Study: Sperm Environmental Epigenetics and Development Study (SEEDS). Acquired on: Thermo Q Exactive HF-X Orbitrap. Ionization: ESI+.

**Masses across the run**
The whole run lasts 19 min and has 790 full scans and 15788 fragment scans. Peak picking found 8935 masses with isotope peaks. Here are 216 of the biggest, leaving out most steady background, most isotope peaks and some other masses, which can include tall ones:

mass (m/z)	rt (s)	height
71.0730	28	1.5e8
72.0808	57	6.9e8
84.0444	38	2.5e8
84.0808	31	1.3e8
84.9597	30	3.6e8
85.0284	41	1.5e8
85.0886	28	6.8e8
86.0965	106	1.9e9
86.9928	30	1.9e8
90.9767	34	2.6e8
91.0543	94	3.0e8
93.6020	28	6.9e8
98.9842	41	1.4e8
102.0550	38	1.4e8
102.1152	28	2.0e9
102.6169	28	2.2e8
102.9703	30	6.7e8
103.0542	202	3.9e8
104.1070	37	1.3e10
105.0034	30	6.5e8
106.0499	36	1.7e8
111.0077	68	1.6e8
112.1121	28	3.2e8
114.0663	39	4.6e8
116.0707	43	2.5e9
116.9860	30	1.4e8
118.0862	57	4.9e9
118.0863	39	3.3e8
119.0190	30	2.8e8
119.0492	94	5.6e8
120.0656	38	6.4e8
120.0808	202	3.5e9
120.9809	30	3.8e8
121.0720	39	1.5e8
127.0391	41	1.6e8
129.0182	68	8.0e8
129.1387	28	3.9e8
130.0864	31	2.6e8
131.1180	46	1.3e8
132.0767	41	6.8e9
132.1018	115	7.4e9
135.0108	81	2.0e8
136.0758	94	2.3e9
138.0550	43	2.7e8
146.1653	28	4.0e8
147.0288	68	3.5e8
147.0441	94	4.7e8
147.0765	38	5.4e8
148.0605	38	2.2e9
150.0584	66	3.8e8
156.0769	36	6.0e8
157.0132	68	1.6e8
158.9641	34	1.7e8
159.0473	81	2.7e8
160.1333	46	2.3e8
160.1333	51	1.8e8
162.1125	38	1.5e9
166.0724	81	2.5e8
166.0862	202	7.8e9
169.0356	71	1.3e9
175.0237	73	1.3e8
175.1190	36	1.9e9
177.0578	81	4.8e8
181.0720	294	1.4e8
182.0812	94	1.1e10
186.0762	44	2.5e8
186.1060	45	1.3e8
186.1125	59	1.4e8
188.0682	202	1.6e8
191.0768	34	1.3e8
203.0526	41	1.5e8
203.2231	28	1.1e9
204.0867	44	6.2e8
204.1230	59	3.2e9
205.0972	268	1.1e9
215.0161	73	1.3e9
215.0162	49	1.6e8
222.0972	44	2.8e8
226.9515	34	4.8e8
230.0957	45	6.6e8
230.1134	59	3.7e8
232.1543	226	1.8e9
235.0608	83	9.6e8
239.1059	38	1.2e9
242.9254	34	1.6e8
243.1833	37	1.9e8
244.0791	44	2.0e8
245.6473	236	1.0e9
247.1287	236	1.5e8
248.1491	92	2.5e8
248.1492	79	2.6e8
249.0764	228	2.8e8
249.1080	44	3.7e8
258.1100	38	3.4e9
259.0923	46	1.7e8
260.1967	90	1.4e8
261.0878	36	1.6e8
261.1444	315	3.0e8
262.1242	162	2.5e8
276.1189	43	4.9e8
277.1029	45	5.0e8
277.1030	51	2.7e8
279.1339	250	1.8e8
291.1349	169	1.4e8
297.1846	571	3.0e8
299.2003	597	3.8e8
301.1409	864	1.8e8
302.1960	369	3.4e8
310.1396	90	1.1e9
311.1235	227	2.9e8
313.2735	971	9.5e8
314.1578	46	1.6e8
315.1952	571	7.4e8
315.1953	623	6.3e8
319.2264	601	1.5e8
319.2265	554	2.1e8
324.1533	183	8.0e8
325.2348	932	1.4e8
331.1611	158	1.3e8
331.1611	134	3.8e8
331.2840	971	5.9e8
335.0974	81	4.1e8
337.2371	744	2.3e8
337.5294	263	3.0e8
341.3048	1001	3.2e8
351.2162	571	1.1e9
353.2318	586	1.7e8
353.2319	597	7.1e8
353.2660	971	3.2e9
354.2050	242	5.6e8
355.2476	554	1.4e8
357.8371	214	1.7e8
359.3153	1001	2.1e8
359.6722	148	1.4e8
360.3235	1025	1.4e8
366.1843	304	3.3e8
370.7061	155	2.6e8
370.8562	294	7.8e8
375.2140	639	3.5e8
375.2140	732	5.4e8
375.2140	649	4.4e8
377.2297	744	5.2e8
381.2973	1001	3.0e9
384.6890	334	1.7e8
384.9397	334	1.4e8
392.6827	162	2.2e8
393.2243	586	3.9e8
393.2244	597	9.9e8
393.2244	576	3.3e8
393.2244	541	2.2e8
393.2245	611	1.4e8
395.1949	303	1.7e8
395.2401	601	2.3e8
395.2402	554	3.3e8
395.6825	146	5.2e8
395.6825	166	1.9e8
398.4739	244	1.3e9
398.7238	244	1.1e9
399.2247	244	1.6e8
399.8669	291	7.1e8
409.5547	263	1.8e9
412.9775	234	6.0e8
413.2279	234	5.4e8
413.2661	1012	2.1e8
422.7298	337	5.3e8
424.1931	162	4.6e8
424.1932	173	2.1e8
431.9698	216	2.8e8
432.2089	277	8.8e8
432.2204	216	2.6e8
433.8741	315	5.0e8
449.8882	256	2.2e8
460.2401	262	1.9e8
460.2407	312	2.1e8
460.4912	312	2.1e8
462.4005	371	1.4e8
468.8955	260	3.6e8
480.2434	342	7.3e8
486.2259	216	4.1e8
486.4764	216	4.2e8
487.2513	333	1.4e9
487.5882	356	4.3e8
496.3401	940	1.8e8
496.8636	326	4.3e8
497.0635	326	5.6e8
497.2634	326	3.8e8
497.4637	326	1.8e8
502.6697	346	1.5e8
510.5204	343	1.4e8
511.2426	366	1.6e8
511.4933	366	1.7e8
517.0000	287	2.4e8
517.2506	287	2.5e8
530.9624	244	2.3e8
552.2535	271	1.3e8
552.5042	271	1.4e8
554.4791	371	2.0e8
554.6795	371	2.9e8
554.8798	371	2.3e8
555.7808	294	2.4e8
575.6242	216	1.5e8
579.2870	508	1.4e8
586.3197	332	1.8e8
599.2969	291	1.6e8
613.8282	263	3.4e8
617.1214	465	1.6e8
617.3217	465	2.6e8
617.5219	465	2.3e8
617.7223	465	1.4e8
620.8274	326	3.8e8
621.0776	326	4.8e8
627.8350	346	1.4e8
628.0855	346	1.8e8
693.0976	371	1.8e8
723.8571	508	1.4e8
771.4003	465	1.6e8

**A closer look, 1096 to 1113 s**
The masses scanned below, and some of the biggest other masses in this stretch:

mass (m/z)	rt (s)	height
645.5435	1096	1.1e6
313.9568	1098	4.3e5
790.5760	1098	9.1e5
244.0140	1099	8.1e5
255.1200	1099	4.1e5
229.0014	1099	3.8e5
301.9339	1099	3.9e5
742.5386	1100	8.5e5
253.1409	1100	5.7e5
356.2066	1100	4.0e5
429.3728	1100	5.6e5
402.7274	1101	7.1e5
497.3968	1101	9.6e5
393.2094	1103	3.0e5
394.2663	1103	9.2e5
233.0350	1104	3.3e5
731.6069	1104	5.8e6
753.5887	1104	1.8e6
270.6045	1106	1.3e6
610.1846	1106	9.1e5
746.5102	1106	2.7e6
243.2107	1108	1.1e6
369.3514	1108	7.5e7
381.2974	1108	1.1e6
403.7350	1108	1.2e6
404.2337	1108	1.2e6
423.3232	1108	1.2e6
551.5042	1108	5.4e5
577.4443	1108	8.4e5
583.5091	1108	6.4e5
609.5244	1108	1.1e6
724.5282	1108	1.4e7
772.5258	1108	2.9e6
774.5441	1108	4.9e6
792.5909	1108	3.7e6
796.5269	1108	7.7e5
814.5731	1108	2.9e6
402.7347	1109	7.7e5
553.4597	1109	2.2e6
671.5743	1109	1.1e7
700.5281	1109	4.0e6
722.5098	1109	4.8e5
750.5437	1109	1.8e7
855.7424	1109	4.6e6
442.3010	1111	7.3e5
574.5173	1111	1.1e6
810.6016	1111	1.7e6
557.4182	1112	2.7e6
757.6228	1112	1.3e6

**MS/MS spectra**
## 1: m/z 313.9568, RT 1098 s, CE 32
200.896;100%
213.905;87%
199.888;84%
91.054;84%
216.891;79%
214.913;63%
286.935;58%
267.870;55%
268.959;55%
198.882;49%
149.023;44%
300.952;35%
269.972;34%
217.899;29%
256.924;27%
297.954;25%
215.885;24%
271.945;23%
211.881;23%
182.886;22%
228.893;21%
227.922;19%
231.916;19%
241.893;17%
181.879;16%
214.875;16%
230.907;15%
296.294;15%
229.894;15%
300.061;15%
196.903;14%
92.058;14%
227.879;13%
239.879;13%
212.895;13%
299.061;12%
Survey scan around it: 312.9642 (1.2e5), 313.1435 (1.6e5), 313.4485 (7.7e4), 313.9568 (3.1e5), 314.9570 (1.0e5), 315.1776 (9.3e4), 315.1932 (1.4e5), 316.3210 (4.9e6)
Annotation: Likely inorganic or metal-containing ion. Estimated probability 0.80.

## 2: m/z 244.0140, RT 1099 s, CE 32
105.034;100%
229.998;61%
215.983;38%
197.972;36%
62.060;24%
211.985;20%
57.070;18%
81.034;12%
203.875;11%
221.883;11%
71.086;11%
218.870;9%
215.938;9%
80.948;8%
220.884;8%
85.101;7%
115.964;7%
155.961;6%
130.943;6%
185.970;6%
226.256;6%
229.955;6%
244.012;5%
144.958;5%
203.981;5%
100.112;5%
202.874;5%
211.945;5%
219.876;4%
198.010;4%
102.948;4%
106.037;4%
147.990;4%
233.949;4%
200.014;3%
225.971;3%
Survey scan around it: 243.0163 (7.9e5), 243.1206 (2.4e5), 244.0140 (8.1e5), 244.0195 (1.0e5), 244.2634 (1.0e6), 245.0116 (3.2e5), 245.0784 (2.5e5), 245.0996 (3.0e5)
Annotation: Losses from the precursor: C2H4 to 215.983, C2H6O to 197.972. By mass alone: 81.034 C5H5O+, 62.060 C2H8NO+. Candidate ion formulas, none certain: C7H12Cl2NO4+ 0.22. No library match. The spectrum may be mixed.

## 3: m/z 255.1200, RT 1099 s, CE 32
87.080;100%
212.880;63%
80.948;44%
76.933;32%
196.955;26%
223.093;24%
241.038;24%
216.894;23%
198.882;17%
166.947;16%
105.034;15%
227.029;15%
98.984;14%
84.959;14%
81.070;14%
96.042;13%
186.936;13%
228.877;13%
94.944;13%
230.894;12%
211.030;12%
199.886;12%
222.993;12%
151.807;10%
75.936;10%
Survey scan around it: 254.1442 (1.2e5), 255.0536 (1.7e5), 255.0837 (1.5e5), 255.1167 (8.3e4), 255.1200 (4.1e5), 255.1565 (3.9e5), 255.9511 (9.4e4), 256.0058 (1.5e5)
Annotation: By mass alone: 87.080 C5H11O+, 81.070 C6H9+. Formula: undetermined. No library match. The spectrum may be mixed.

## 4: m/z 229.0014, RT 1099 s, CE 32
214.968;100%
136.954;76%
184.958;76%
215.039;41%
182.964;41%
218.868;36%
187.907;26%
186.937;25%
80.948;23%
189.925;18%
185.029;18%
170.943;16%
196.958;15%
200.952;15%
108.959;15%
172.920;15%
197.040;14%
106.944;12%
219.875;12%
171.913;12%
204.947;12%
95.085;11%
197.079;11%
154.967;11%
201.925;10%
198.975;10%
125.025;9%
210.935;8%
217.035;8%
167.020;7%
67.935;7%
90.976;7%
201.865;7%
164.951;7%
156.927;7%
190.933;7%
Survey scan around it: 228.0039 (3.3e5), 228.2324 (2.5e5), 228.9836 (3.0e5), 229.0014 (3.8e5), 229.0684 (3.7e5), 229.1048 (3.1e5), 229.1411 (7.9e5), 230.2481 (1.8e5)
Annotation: Likely inorganic or metal-containing ion. Estimated probability 0.80. The spectrum may be mixed.

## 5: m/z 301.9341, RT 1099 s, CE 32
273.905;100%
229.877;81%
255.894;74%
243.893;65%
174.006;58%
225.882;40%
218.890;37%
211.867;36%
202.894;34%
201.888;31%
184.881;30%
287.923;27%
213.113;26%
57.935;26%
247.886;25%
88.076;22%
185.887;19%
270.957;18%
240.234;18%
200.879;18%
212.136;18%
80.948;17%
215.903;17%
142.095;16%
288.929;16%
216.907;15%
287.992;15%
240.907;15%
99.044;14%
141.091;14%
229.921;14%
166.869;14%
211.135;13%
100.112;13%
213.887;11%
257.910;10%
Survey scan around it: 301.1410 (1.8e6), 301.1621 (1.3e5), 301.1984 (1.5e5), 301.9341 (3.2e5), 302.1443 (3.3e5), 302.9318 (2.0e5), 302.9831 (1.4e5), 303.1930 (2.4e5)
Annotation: Likely inorganic or metal-containing ion. Estimated probability 0.80. The spectrum may be mixed.

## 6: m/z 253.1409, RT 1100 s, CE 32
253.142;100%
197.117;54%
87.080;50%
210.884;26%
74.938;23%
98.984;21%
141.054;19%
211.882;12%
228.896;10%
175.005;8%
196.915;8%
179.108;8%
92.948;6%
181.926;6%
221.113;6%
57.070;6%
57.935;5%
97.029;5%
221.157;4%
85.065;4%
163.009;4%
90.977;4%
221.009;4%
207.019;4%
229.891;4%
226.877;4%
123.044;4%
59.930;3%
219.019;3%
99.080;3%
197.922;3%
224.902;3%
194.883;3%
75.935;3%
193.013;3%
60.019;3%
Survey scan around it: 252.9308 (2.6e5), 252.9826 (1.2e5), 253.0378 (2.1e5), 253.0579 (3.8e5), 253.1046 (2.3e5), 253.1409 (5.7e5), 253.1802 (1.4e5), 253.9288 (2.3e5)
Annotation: Ion formula probably C12H22NaO4+. This spectrum alone may not be enough to confirm it. Estimated probability 0.71. The spectrum may be mixed.
Annotated peaks:
57.070 = C4H9+ (loss of C8H13NaO4)
85.065 = C5H9O+ (loss of C7H13NaO3)
87.080 = C5H11O+ (loss of C7H11NaO3)
97.029 = C5H5O2+
99.080 = C6H11O+ (loss of C6H11NaO3)
123.044 = C7H7O2+
141.054 = C7H9O3+
197.117 = C11H17O3+
253.142 = precursor

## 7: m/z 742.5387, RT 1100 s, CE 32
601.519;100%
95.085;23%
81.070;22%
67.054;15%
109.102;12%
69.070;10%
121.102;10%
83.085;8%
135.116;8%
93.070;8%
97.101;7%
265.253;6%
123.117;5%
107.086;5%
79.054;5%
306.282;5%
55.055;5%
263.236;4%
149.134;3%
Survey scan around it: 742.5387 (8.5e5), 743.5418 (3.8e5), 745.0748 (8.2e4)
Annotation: Fragments are those of a phosphatidylethanolamine. Mass fits PE 36:3, C41H76NO8P, as [M+H]+. Only the total of carbons and double bonds is known.
Annotated peaks:
55.055 = C4H7+
67.054 = C5H7+
69.070 = C5H9+
79.054 = C6H7+
81.070 = C6H9+
83.085 = C6H11+
93.070 = C7H9+
95.085 = C7H11+
97.101 = C7H13+
107.086 = C8H11+
109.102 = C8H13+
121.102 = C9H13+
123.117 = C9H15+
135.116 = C10H15+
265.253 = C18H33O+
601.519 = C39H69O4+ (loss of C2H8NO4P)

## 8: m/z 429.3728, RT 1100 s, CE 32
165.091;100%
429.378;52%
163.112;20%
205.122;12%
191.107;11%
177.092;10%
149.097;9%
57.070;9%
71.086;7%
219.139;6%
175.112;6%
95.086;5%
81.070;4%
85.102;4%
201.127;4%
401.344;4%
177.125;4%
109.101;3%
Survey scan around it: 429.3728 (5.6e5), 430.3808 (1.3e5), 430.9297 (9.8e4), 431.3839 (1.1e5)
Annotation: Candidate ion formulas, none certain: C29H49O2+ 0.88. Under C29H49O2+: peaks explained: 219.139 C14H19O2+, 205.122 C13H17O2+, 191.107 C12H15O2+, 177.092 C11H13O2+, 175.112 C12H15O+, 165.091 C10H13O2+, 163.112 C11H15O+, 149.097 C10H13O+, 95.086 C7H11+, 85.102 C6H13+, 81.070 C6H9+, 71.086 C5H11+, 57.070 C4H9+. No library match.

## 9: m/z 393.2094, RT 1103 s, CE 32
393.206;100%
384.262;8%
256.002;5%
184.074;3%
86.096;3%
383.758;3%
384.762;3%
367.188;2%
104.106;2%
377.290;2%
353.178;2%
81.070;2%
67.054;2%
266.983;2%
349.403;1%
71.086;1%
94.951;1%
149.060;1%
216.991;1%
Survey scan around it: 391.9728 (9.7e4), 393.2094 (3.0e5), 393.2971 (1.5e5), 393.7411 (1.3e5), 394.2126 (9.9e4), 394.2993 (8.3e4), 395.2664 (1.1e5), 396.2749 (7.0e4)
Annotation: By mass alone: 86.096 C5H12N+, 81.070 C6H9+, 71.086 C5H11+, 67.054 C5H7+. Formula: undetermined. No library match.

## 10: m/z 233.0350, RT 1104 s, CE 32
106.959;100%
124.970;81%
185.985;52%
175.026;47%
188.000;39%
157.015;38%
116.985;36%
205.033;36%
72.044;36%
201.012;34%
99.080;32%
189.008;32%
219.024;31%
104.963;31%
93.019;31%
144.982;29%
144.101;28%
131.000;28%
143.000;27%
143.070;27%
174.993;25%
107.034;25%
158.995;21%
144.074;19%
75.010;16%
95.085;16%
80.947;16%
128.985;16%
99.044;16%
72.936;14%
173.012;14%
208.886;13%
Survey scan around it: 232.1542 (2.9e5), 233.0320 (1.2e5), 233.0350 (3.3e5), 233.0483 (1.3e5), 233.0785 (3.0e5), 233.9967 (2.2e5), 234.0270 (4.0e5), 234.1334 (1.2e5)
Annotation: By mass alone: 72.044 C3H6NO+. Formula: undetermined. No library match. The spectrum may be mixed.

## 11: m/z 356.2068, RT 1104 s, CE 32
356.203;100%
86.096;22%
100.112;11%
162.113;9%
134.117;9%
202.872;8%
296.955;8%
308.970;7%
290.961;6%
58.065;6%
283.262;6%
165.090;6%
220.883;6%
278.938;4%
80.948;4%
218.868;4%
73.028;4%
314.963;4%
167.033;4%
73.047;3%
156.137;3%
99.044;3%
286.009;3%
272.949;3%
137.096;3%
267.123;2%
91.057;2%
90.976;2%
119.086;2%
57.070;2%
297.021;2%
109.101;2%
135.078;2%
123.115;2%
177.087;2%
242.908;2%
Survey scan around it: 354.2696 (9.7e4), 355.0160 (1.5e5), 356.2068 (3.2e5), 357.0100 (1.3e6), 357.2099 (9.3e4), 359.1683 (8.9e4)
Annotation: By mass alone: 137.096 C9H13O+, 119.086 C9H11+, 109.101 C8H13+, 100.112 C6H14N+, 99.044 C5H7O2+, 86.096 C5H12N+, 73.028 C3H5O2+, 58.065 C3H8N+, 57.070 C4H9+. Commonly read as 86.096 (leucine or isoleucine immonium), though other structures fit. Formula: undetermined. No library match.

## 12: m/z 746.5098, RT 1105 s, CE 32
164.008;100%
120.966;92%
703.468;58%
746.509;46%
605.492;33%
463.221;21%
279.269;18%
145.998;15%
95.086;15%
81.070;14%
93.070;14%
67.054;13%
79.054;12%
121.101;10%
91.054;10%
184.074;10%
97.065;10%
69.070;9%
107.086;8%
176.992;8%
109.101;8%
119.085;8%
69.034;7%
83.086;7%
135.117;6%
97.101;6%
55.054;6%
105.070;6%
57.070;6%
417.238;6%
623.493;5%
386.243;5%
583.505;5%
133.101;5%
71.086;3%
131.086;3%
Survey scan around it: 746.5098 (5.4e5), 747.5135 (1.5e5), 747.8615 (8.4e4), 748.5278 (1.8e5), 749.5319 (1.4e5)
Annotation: Ion formula probably C41H74NNaO7P+. Estimated probability 0.86. Likely class: Glycerophospholipids.
Annotated peaks:
55.054 = C4H7+
57.070 = C4H9+
67.054 = C5H7+
69.034 = C4H5O+
69.070 = C5H9+
79.054 = C6H7+
81.070 = C6H9+
83.086 = C6H11+
91.054 = C7H7+
93.070 = C7H9+
95.086 = C7H11+
97.065 = C6H9O+
97.101 = C7H13+
105.070 = C8H9+
107.086 = C8H11+
109.101 = C8H13+
119.085 = C9H11+
121.101 = C9H13+
133.101 = C10H13+
135.117 = C10H15+
145.998 = C2H6NNaO3P+
164.008 = C2H8NNaO4P+
176.992 = C3H7NaO5P+
279.269 = C19H35O+
386.243 = C18H38NNaO4P+
417.238 = C19H39NaO6P+
463.221 = C23H37NaO6P+
583.505 = C37H68NaO3+ (loss of C4H6NO4P)
703.468 = C39H69NaO7P+ (loss of C2H5N)
746.509 = precursor

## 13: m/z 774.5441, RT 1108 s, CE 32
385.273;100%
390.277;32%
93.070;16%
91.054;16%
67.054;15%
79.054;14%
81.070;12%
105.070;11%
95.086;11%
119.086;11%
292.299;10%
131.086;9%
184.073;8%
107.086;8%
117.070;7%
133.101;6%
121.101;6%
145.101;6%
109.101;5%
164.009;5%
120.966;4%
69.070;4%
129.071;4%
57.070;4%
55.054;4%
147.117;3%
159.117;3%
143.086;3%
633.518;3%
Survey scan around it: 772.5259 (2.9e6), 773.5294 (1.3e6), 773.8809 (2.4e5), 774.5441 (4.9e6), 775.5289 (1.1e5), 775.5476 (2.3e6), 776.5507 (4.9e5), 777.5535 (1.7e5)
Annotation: Tentative: PE O-40:8 (C45H76NO7P, [M+H]+). Only the total of carbons and double bonds is known.
Annotated peaks:
91.054 = C7H7+
93.070 = C7H9+
95.086 = C7H11+
105.070 = C8H9+
107.086 = C8H11+
109.101 = C8H13+
117.070 = C9H9+
119.086 = C9H11+
121.101 = C9H13+
129.071 = C10H9+
131.086 = C10H11+
133.101 = C10H13+
143.086 = C11H11+
145.101 = C11H13+
147.117 = C11H15+
159.117 = C12H15+
184.073 = C5H15NO4P+
292.299 = C20H38N+
385.273 = C25H37O3+
390.277 = C20H41NO4P+

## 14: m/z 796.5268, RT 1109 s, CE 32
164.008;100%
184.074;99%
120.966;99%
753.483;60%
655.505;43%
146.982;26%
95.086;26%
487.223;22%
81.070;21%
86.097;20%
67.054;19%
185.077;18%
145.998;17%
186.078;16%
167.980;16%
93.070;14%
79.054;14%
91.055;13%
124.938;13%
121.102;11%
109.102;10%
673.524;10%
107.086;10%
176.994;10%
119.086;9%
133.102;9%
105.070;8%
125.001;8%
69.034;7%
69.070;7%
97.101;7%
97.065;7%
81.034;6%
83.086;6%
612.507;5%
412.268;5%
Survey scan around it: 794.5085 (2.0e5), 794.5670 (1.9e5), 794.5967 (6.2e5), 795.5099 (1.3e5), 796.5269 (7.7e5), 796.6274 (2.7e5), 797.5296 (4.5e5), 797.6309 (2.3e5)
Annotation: Comes out with scan 13, and together they fit one molecule, C45H76NO7P, as [M+H]+ there and [M+Na]+ here. The ion is then C45H76NNaO7P+.
Annotated peaks:
67.054 = C5H7+
69.034 = C4H5O+
69.070 = C5H9+
79.054 = C6H7+
81.034 = C5H5O+
81.070 = C6H9+
83.086 = C6H11+
86.097 = C5H12N+
91.055 = C7H7+
93.070 = C7H9+
95.086 = C7H11+
97.065 = C6H9O+
97.101 = C7H13+
105.070 = C8H9+
107.086 = C8H11+
109.102 = C8H13+
119.086 = C9H11+
145.998 = C2H6NNaO3P+
146.982 = C2H5NaO4P+
164.008 = C2H8NNaO4P+
487.223 = C25H37NaO6P+
655.505 = C43H68NaO3+ (loss of C2H8NO4P)
753.483 = C43H71NaO7P+ (loss of C2H5N)

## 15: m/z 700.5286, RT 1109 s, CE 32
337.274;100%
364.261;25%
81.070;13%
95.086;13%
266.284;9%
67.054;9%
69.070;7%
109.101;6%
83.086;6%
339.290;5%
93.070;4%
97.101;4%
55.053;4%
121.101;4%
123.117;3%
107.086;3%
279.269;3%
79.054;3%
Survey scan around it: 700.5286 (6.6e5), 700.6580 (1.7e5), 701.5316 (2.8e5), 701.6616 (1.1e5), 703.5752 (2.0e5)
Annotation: Level 3: C39H74NO7P | [M+H]+ | PE O-34:3 or isomer. Class: ether phosphatidylethanolamine.
Annotated peaks:
93.070 = C7H9+
95.086 = C7H11+
97.101 = C7H13+
107.086 = C8H11+
109.101 = C8H13+
121.101 = C9H13+
123.117 = C9H15+
266.284 = C18H36N+
337.274 = C21H37O3+
364.261 = C18H39NO4P+

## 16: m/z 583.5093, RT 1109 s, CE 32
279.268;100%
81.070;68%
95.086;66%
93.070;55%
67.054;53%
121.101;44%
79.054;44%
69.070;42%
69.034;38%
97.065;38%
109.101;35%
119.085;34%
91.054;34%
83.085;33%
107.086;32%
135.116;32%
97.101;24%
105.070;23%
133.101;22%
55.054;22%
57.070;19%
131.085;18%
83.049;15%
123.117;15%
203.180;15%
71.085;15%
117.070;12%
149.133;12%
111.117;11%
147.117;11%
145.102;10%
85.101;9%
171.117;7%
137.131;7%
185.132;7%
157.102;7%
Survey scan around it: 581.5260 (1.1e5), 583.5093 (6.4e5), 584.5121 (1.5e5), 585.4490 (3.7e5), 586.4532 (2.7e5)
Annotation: Ion formula probably C39H67O3+. Estimated probability 0.51.
Annotated peaks:
55.054 = C4H7+
57.070 = C4H9+
67.054 = C5H7+
69.034 = C4H5O+
69.070 = C5H9+
71.085 = C5H11+
79.054 = C6H7+
81.070 = C6H9+
83.049 = C5H7O+
83.085 = C6H11+
85.101 = C6H13+
91.054 = C7H7+
93.070 = C7H9+
95.086 = C7H11+
97.065 = C6H9O+
97.101 = C7H13+
105.070 = C8H9+
107.086 = C8H11+
109.101 = C8H13+
111.117 = C8H15+
117.070 = C9H9+
119.085 = C9H11+
121.101 = C9H13+
123.117 = C9H15+
131.085 = C10H11+
133.101 = C10H13+
135.116 = C10H15+
145.102 = C11H13+
147.117 = C11H15+
149.133 = C11H17+
157.102 = C12H13+
171.117 = C13H15+
185.132 = C14H17+
203.180 = C15H23+
279.268 = C19H35O+

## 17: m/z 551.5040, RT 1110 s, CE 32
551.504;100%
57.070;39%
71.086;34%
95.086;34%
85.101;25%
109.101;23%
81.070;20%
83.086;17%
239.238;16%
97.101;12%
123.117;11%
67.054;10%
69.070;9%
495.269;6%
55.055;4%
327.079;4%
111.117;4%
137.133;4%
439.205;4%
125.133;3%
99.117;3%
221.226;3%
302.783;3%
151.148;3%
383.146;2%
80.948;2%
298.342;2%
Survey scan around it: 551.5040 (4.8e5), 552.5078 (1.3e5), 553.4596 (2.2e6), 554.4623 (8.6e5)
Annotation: Composition C35H67O4+; not identified further. Estimated probability 1.00.
Annotated peaks:
55.055 = C4H7+
57.070 = C4H9+
67.054 = C5H7+
69.070 = C5H9+
71.086 = C5H11+
81.070 = C6H9+
83.086 = C6H11+
85.101 = C6H13+
95.086 = C7H11+
97.101 = C7H13+
99.117 = C7H15+
109.101 = C8H13+
111.117 = C8H15+
123.117 = C9H15+
125.133 = C9H17+
137.133 = C10H17+
151.148 = C11H19+
221.226 = C16H29+
239.238 = C16H31O+
551.504 = precursor

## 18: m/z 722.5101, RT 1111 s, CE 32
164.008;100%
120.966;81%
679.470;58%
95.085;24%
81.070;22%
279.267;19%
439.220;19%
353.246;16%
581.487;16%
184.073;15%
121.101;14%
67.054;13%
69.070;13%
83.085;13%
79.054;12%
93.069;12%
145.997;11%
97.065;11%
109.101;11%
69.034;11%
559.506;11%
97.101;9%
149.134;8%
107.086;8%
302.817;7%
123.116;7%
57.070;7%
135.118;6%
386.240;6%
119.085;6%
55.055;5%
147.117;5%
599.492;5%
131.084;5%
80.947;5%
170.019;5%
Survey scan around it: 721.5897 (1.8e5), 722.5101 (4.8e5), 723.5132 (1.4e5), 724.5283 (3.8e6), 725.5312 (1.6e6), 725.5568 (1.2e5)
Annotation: Appears at about the same time as scan 15, and together they fit one molecule, C39H74NO7P, as [M+H]+ there and [M+Na]+ here. The ion is then C39H74NNaO7P+.
Annotated peaks:
55.055 = C4H7+
57.070 = C4H9+
67.054 = C5H7+
69.034 = C4H5O+
69.070 = C5H9+
79.054 = C6H7+
81.070 = C6H9+
83.085 = C6H11+
93.069 = C7H9+
95.085 = C7H11+
97.065 = C6H9O+
97.101 = C7H13+
107.086 = C8H11+
109.101 = C8H13+
119.085 = C9H11+
121.101 = C9H13+
123.116 = C9H15+
135.118 = C10H15+
145.997 = C2H6NNaO3P+
147.117 = C11H15+
164.008 = C2H8NNaO4P+
279.267 = C17H36NaO+
559.506 = C35H68NaO3+ (loss of C4H6NO4P)
679.470 = C37H69NaO7P+ (loss of C2H5N)

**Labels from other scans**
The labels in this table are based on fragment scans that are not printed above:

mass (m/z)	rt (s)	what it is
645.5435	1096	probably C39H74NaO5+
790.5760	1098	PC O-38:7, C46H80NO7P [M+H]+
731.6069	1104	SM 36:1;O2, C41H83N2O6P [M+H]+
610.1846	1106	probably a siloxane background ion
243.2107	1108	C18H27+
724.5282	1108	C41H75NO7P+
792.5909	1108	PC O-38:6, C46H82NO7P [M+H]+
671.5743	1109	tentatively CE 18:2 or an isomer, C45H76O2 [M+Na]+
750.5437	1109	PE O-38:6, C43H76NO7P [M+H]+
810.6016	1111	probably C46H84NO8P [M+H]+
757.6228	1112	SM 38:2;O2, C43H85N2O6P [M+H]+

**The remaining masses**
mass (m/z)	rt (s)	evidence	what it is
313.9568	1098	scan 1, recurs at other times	probably an inorganic or metal-containing ion (perhaps background, or a peak's tail)
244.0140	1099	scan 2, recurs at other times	unknown (perhaps background, or a peak's tail)
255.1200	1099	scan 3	unknown
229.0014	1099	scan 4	probably an inorganic or metal-containing ion
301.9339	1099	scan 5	probably an inorganic or metal-containing ion
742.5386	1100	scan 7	PE 36:3, C41H76NO8P [M+H]+
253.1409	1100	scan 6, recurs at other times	tentatively C12H22NaO4+ (the spectrum may be mixed) (perhaps background, or a peak's tail)
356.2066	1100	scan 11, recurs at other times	unknown (perhaps background, or a peak's tail)
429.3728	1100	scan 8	unknown
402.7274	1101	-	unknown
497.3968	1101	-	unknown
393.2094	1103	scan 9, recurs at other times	unknown (perhaps background, or a peak's tail)
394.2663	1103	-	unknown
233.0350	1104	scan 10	unknown
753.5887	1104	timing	probably [M+Na]+ of the molecule that gives 731.6069 (SM 36:1;O2)
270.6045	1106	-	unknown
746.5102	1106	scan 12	tentatively C41H74NNaO7P+
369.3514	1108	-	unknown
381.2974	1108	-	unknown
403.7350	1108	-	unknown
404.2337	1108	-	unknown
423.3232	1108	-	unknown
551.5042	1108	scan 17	C35H67O4+
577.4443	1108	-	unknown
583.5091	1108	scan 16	tentatively C39H67O3+
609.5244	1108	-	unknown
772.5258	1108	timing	probably [M+Na]+ of the molecule that gives 750.5437 (PE O-38:6)
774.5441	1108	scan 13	tentatively PE O-40:8 or an isomer, C45H76NO7P [M+H]+
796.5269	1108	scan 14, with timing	probably [M+Na]+ of the molecule that gives 774.5441 (tentatively PE O-40:8 or an isomer)
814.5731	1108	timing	probably [M+Na]+ of the molecule that gives 792.5909 (PC O-38:6)
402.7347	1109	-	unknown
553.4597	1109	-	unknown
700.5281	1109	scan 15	tentatively PE O-34:3 or an isomer, C39H74NO7P [M+H]+
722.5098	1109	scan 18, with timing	probably [M+Na]+ of the molecule that gives 700.5281 (tentatively PE O-34:3 or an isomer)
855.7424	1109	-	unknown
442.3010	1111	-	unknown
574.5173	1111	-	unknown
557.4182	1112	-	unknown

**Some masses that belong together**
- At 1104 s, 2 masses probably come from one molecule, SM 36:1;O2 (C41H83N2O6P): 731.6069 [M+H]+ and 753.5887 [M+Na]+.
- At 1108 s, 2 masses probably come from one molecule, PC O-38:6 (C46H82NO7P): 792.5909 [M+H]+ and 814.5731 [M+Na]+.
- At 1108 s, 2 masses probably come from one molecule, tentatively PE O-40:8 or an isomer (C45H76NO7P): 774.5441 [M+H]+ and 796.5269 [M+Na]+.
- At 1109 s, 2 masses probably come from one molecule, PE O-38:6 (C43H76NO7P): 750.5437 [M+H]+ and 772.5258 [M+Na]+.
- At 1109 s, 2 masses probably come from one molecule, tentatively PE O-34:3 or an isomer (C39H74NO7P): 700.5281 [M+H]+ and 722.5098 [M+Na]+.